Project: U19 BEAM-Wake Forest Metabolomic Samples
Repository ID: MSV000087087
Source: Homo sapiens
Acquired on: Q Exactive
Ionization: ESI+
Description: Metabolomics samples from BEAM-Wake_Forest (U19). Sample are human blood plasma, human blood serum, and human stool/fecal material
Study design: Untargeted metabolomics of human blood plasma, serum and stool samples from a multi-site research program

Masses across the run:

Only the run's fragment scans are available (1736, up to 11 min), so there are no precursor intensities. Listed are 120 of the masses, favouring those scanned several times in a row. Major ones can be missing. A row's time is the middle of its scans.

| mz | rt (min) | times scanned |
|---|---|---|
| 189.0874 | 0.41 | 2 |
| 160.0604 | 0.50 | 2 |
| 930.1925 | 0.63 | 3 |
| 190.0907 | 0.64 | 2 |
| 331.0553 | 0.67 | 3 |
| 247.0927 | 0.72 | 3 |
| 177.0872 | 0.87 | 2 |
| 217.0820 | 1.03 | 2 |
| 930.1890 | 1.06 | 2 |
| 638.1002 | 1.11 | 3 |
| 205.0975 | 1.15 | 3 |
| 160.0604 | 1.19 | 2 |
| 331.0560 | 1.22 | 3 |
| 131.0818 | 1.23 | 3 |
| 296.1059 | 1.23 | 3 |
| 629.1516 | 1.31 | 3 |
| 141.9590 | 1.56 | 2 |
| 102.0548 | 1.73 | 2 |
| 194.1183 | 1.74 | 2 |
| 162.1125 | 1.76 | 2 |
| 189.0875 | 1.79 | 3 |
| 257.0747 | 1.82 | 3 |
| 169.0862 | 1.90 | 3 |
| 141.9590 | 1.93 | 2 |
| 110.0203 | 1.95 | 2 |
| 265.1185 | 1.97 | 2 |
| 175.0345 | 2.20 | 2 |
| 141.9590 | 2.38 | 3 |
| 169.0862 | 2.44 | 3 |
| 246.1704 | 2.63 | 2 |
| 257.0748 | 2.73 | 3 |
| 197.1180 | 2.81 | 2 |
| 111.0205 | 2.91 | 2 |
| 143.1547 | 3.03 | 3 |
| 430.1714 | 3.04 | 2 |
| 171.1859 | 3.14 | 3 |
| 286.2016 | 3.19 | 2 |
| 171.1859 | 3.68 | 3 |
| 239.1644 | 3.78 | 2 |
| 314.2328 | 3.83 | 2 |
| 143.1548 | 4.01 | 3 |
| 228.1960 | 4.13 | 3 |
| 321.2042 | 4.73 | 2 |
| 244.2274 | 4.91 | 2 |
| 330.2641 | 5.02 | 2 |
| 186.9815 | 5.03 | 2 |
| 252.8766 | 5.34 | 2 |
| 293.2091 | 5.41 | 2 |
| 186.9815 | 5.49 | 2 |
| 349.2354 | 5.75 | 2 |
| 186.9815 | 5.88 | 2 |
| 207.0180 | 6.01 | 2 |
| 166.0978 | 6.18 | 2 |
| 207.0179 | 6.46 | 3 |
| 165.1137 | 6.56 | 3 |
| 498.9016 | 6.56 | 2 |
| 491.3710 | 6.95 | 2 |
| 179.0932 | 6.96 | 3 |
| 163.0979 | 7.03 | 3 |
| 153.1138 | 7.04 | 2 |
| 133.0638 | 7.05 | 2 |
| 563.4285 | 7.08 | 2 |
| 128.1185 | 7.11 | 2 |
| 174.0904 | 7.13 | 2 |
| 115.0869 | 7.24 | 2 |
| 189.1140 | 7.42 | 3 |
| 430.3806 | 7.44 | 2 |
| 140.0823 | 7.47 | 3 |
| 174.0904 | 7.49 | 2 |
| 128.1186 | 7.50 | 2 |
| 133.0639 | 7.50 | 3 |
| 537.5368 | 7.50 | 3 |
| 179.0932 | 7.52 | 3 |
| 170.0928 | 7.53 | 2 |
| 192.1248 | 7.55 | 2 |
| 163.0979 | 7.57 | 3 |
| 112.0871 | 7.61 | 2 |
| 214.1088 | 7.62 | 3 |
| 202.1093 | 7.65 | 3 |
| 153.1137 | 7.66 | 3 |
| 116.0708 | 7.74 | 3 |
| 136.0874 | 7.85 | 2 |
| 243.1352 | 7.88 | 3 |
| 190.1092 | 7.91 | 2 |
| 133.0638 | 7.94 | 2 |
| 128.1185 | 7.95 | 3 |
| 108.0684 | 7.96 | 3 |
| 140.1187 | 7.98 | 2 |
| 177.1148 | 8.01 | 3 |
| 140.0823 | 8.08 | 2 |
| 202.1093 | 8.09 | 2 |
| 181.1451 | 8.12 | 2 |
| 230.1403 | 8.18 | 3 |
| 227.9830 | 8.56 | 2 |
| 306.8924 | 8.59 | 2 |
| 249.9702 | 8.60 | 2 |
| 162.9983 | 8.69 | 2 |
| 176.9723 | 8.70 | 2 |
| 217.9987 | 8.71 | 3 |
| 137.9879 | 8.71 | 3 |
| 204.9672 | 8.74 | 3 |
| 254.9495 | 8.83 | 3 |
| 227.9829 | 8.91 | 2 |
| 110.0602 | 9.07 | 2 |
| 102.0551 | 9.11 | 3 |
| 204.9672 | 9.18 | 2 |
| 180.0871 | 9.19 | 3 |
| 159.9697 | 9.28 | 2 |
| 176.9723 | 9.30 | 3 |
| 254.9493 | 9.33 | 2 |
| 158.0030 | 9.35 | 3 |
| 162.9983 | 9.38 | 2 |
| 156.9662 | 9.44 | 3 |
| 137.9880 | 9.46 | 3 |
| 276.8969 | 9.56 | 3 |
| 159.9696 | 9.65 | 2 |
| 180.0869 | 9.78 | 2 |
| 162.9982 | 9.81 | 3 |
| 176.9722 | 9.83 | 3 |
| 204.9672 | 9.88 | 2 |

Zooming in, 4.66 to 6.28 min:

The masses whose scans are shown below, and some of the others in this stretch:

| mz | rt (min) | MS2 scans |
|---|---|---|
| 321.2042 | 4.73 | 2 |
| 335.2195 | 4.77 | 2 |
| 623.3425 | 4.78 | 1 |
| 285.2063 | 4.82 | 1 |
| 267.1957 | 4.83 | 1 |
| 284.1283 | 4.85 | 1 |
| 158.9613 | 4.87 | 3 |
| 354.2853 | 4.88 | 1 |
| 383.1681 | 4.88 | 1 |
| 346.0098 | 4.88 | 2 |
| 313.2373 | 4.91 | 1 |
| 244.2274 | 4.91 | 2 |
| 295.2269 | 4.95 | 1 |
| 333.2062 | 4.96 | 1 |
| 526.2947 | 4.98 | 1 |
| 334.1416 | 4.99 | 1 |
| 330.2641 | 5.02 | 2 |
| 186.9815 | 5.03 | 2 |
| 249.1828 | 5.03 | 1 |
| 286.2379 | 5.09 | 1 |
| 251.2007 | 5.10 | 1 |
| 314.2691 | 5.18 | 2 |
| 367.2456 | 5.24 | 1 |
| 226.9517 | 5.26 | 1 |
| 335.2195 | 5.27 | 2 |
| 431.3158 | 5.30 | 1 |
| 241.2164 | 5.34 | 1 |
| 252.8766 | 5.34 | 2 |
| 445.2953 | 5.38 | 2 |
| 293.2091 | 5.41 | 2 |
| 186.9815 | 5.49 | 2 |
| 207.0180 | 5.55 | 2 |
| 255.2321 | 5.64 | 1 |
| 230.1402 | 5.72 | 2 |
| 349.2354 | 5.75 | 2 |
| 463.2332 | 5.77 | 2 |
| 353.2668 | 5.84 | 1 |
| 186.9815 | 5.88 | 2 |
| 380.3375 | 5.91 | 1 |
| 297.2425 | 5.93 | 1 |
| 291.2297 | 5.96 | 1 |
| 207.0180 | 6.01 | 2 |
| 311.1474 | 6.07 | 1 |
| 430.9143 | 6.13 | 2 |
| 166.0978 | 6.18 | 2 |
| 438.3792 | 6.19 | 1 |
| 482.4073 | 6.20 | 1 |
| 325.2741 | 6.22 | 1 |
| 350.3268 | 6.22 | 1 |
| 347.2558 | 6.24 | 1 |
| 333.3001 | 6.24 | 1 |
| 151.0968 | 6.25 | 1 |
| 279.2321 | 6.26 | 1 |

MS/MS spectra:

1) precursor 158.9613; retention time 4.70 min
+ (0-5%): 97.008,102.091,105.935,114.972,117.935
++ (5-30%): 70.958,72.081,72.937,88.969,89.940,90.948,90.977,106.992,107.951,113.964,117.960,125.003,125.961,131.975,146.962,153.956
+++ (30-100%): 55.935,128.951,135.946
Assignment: Reads as salt cluster ion.

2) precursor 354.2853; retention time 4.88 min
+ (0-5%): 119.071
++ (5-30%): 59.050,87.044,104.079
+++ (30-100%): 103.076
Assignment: Ion C17H40NO6+, likely [M+NH4]+ of C17H36O6; structure open.
Chance of each structure for C17H36O6 [M+NH4]+: CCCCOCCOCCOCOCCOCCOCCCC (0.42); other (0.58)
Assigned peaks: m/z 119.071 C5H11O3+; m/z 103.076 C5H11O2+; m/z 87.044 C4H7O2+; m/z 59.050 C3H7O+

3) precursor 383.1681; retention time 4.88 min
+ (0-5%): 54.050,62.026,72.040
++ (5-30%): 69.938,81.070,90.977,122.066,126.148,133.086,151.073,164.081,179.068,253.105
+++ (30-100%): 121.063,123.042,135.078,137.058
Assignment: Ranked ion formulas (unconfirmed): C17H28NaO8+, score 0.60. If right, neutral C17H28O8, [M+Na]+. Under C17H28NaO8+: fragments: 253.105 C11H18NaO5+, 179.068 C8H12NaO3+, 151.073 C7H12NaO2+, 137.058 C6H10NaO2+, 135.078 C7H12NaO+, 133.086 C6H13O3+, 123.042 C5H8NaO2+, 121.063 C6H10NaO+, 81.070 C6H9+. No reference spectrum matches.

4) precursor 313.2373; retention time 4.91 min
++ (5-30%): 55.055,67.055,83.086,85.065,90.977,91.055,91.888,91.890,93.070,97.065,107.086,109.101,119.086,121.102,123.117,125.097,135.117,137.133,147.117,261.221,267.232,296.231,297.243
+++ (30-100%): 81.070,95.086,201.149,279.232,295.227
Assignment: Ion C18H33O4+, likely [M+H]+ of C18H32O4; structure open.
Assigned peaks: m/z 295.227 C18H31O3+; m/z 267.232 C17H31O2+; m/z 201.149 C11H21O3+; m/z 147.117 C11H15+; m/z 137.133 C10H17+; m/z 135.117 C10H15+; m/z 125.097 C8H13O+; m/z 123.117 C9H15+; m/z 121.102 C9H13+; m/z 119.086 C9H11+; m/z 109.101 C8H13+; m/z 107.086 C8H11+; m/z 97.065 C6H9O+; m/z 95.086 C7H11+; m/z 93.070 C7H9+; m/z 91.055 C7H7+; m/z 85.065 C5H9O+; m/z 83.086 C6H11+; m/z 81.070 C6H9+; m/z 67.055 C5H7+; m/z 55.055 C4H7+

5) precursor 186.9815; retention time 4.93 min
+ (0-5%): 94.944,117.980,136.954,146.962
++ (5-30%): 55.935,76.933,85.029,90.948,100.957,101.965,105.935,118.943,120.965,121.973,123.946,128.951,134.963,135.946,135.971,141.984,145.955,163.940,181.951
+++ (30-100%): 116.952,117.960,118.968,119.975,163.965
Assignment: Reads as inorganic or metal-containing ion.

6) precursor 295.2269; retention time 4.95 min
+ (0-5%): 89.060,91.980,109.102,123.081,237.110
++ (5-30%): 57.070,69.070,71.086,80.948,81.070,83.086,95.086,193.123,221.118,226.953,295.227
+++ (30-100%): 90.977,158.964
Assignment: Appears at about the same time as scan 4, and the two masses fit one molecule, C18H32O4, as [M+H]+ there and [M+H-H2O]+ here. That would make the ion C18H31O3+.

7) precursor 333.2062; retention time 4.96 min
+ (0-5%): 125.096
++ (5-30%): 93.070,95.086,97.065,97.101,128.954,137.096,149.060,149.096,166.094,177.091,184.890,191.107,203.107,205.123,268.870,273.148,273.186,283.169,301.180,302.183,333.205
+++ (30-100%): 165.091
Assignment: Ion C20H29O4+, likely [M+H]+ of C20H28O4; structure open.
Assigned peaks: m/z 333.205 C20H29O4+ precursor; m/z 301.180 C19H25O3+; m/z 283.169 C19H23O2+; m/z 273.186 C18H25O2+; m/z 205.123 C13H17O2+; m/z 203.107 C13H15O2+; m/z 191.107 C12H15O2+; m/z 177.091 C11H13O2+; m/z 165.091 C10H13O2+; m/z 149.096 C10H13O+; m/z 149.060 C9H9O2+; m/z 137.096 C9H13O+; m/z 125.096 C8H13O+; m/z 97.101 C7H13+; m/z 97.065 C6H9O+; m/z 95.086 C7H11+; m/z 93.070 C7H9+

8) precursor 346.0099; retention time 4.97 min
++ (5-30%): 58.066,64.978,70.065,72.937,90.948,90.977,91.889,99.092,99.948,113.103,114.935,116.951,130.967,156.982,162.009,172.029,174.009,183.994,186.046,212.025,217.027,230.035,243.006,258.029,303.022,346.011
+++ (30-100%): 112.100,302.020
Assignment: Likely iron adduct ion: FeC10H14N2O8+.

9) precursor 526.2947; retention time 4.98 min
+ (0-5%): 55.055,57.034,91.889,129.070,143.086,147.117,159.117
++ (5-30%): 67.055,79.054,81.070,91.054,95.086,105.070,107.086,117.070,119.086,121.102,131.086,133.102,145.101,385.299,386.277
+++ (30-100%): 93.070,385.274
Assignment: Lipid: LPE 22:6 (C27H44NO7P, [M+H]+). Double-bond position and branching are not determined.
Assigned peaks: m/z 385.274 C25H37O3+; m/z 159.117 C12H15+; m/z 147.117 C11H15+; m/z 145.101 C11H13+; m/z 143.086 C11H11+; m/z 133.102 C10H13+; m/z 131.086 C10H11+; m/z 129.070 C10H9+; m/z 121.102 C9H13+; m/z 119.086 C9H11+; m/z 117.070 C9H9+; m/z 107.086 C8H11+; m/z 105.070 C8H9+; m/z 95.086 C7H11+; m/z 93.070 C7H9+; m/z 91.054 C7H7+; m/z 81.070 C6H9+; m/z 79.054 C6H7+; m/z 67.055 C5H7+; m/z 57.034 C3H5O+; m/z 55.055 C4H7+

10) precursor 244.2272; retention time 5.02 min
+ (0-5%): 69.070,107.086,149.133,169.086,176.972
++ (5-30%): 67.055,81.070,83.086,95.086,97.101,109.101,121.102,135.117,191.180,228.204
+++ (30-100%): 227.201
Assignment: Ion C14H30NO2+, likely [M+NH4]+ of C14H26O2; structure open.
Assigned peaks: m/z 227.201 C14H27O2+; m/z 191.180 C14H23+; m/z 149.133 C11H17+; m/z 121.102 C9H13+; m/z 109.101 C8H13+; m/z 107.086 C8H11+; m/z 97.101 C7H13+; m/z 95.086 C7H11+; m/z 83.086 C6H11+; m/z 81.070 C6H9+; m/z 69.070 C5H9+; m/z 67.055 C5H7+

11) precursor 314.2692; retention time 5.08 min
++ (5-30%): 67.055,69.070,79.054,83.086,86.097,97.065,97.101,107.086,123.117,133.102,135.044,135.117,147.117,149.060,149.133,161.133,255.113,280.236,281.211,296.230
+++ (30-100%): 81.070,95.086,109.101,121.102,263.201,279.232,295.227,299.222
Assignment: Ion formula C18H36NO3+; adduct and structure open.
Assigned peaks: m/z 279.232 C18H31O2+; m/z 161.133 C12H17+; m/z 149.133 C11H17+; m/z 147.117 C11H15+; m/z 135.117 C10H15+; m/z 133.102 C10H13+; m/z 123.117 C9H15+; m/z 121.102 C9H13+; m/z 109.101 C8H13+; m/z 107.086 C8H11+; m/z 97.101 C7H13+; m/z 97.065 C6H9O+; m/z 95.086 C7H11+; m/z 83.086 C6H11+; m/z 81.070 C6H9+; m/z 79.054 C6H7+; m/z 69.070 C5H9+; m/z 67.055 C5H7+

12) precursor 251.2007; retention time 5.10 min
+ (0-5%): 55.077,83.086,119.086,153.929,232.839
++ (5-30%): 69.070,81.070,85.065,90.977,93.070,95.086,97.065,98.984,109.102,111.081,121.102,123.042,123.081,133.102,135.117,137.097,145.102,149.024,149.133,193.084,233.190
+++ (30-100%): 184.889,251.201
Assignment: Ion formula C16H27O2+; adduct and structure open. Some main peaks are unassigned, so the spectrum may be mixed.

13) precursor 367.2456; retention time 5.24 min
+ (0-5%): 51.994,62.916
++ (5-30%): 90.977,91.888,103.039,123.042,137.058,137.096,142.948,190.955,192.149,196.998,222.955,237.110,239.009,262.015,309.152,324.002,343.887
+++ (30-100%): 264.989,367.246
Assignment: Tentative composition C19H36NaO5+. Another ion of the same compound would help confirm this.

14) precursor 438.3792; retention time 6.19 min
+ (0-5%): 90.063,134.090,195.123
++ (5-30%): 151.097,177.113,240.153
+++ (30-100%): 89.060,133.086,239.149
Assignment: Ion C23H52NO6+, likely [M+NH4]+ of C23H48O6; structure open.
Chance of each structure for C23H48O6 [M+NH4]+: 2-[2-[2-[2-(2-tridecoxyethoxy)ethoxy]ethoxy]ethoxy]ethanol, CCCCCCCCCCCCCOCCOCCOCCOCCOCCO (0.20); CCCCCCCCCCCC(C)OCCOCCOCCOCCOCCO (in silico) (0.11); other (0.69)
Assigned peaks: m/z 239.149 C10H23O6+; m/z 195.123 C8H19O5+; m/z 151.097 C6H15O4+

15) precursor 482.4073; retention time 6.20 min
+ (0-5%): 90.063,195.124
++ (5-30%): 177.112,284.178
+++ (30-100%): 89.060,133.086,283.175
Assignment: Ion C25H56NO7+, likely [M+NH4]+ of C25H52O7; structure open.
Chance of each structure for C25H52O7 [M+NH4]+: CCCCCCCCCCCCCOCCOCCOCCOCCOCCOCCO (0.27); CCCCCCCCCCCC(C)OCCOCCOCCOCCOCCOCCO (in silico) (0.08); other (0.65)
Assigned peaks: m/z 283.175 C12H27O7+; m/z 195.124 C8H19O5+

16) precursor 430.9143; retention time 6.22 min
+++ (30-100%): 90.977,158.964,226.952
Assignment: Reads as salt cluster ion.

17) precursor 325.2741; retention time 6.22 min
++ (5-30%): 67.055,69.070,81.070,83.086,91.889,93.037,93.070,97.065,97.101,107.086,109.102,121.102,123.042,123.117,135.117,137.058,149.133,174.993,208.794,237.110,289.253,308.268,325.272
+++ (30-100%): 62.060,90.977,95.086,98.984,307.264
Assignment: Tentative composition C20H37O3+. This scan alone may not settle the call.
Assigned peaks: m/z 325.272 C20H37O3+ precursor; m/z 307.264 C20H35O2+; m/z 289.253 C20H33O+; m/z 149.133 C11H17+; m/z 135.117 C10H15+; m/z 123.117 C9H15+; m/z 121.102 C9H13+; m/z 109.102 C8H13+; m/z 107.086 C8H11+; m/z 97.101 C7H13+; m/z 97.065 C6H9O+; m/z 95.086 C7H11+; m/z 93.070 C7H9+; m/z 83.086 C6H11+; m/z 81.070 C6H9+; m/z 69.070 C5H9+; m/z 67.055 C5H7+

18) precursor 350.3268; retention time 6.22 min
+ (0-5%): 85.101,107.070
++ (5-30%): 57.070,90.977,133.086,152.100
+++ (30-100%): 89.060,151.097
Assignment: Tentatively 2-[2-(2-tridecoxyethoxy)ethoxy]ethanol, CCCCCCCCCCCCCOCCOCCOCCO or a related isomer (C19H40O4, [M+NH4]+). Class: Organooxygen compounds.
Assigned peaks: m/z 151.097 C6H15O4+; m/z 107.070 C4H11O3+; m/z 85.101 C6H13+; m/z 57.070 C4H9+

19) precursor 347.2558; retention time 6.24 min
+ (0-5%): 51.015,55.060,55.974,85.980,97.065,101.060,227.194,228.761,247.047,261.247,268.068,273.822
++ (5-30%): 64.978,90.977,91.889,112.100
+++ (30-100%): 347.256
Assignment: Tentative composition C20H36NaO3+. Another ion of the same compound would help confirm this.

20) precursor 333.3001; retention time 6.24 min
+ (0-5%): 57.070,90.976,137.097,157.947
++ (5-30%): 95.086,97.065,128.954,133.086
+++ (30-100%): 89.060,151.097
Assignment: Comes out with scan 18, and the two masses fit one molecule, C19H40O4, as [M+NH4]+ there and [M+H]+ here. Tentatively 2-[2-(2-tridecoxyethoxy)ethoxy]ethanol, CCCCCCCCCCCCCOCCOCCOCCO or a related isomer (C19H40O4, [M+H]+). Class: Organooxygen compounds.
Assigned peaks: m/z 151.097 C6H15O4+; m/z 137.097 C9H13O+; m/z 97.065 C6H9O+; m/z 95.086 C7H11+; m/z 57.070 C4H9+

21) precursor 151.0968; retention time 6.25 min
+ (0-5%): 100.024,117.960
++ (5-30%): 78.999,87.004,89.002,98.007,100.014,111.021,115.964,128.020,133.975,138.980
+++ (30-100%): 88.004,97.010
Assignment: Tentative composition C6H15O4+. Some main peaks are unassigned, so the spectrum may be mixed.

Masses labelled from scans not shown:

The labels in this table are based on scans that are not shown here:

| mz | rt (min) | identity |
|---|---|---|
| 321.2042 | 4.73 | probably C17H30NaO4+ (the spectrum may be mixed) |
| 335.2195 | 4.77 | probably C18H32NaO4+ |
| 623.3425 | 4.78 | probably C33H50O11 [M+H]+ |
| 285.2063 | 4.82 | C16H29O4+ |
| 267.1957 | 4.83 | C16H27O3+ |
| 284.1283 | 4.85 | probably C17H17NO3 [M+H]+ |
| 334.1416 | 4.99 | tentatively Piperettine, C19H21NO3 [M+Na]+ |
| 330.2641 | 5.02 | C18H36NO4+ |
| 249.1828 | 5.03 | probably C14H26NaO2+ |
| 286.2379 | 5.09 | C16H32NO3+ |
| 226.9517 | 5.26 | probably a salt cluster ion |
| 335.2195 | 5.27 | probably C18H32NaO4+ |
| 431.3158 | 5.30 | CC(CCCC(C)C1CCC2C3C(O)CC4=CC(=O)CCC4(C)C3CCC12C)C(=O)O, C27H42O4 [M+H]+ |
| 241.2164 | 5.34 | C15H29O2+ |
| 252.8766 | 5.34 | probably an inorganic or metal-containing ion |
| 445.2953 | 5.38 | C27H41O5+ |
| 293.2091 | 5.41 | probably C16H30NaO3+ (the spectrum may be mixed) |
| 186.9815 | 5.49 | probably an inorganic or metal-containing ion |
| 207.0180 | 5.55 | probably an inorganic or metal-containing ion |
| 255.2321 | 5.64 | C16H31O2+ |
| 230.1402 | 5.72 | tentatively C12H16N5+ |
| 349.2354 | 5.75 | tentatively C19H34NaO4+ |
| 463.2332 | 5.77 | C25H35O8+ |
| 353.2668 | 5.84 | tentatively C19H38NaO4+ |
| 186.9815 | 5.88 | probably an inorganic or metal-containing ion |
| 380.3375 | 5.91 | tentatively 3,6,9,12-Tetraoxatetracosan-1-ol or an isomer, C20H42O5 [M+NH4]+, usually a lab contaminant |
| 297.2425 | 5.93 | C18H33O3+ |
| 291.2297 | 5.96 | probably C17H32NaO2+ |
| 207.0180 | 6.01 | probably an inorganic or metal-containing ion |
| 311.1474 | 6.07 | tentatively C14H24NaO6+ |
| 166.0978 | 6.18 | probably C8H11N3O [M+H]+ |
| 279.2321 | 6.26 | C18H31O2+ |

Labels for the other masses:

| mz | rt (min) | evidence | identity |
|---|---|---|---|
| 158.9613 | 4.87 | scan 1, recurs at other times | probably a salt cluster ion (perhaps background, or a peak's tail) |
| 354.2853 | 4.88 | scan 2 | probably C17H36O6 [M+NH4]+ |
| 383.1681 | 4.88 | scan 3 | unknown |
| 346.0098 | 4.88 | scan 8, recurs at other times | probably an iron adduct ion (perhaps background, or a peak's tail) |
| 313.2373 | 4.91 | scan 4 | probably C18H32O4 [M+H]+ |
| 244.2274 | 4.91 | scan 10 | probably C14H26O2 [M+NH4]+ |
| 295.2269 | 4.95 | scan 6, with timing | probably [M+H-H2O]+ of the molecule that gives 313.2373 (C18H32O4) |
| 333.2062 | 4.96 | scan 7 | probably C20H28O4 [M+H]+ |
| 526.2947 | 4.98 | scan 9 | LPE 22:6, C27H44NO7P [M+H]+ |
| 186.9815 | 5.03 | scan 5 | probably an inorganic or metal-containing ion |
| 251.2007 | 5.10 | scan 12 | probably C16H27O2+ (the spectrum may be mixed) |
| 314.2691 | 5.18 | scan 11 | C18H36NO3+ |
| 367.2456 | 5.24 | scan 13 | tentatively C19H36NaO5+ |
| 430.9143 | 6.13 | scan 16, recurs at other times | probably a salt cluster ion (perhaps background, or a peak's tail) |
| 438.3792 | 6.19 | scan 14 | probably C23H48O6 [M+NH4]+ |
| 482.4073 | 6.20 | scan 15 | probably C25H52O7 [M+NH4]+ |
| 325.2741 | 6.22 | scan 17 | tentatively C20H37O3+ |
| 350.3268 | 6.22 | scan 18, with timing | probably [M+NH4]+ of the molecule that gives 333.3001 (tentatively 2-[2-(2-tridecoxyethoxy)ethoxy]ethanol or an isomer), usually a lab contaminant |
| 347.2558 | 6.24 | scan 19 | tentatively C20H36NaO3+ |
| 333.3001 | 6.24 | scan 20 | tentatively 2-[2-(2-tridecoxyethoxy)ethoxy]ethanol or an isomer, C19H40O4 [M+H]+, usually a lab contaminant |
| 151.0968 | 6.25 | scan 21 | tentatively C6H15O4+ (the spectrum may be mixed) |

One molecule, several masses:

- At 4.91 min, 2 masses probably come from one molecule, C18H32O4: 313.2373 [M+H]+ and 295.2269 [M+H-H2O]+.
- At 6.24 min, 2 masses probably come from one molecule, tentatively 2-[2-(2-tridecoxyethoxy)ethoxy]ethanol or an isomer (C19H40O4), usually a lab contaminant: 333.3001 [M+H]+ and 350.3268 [M+NH4]+.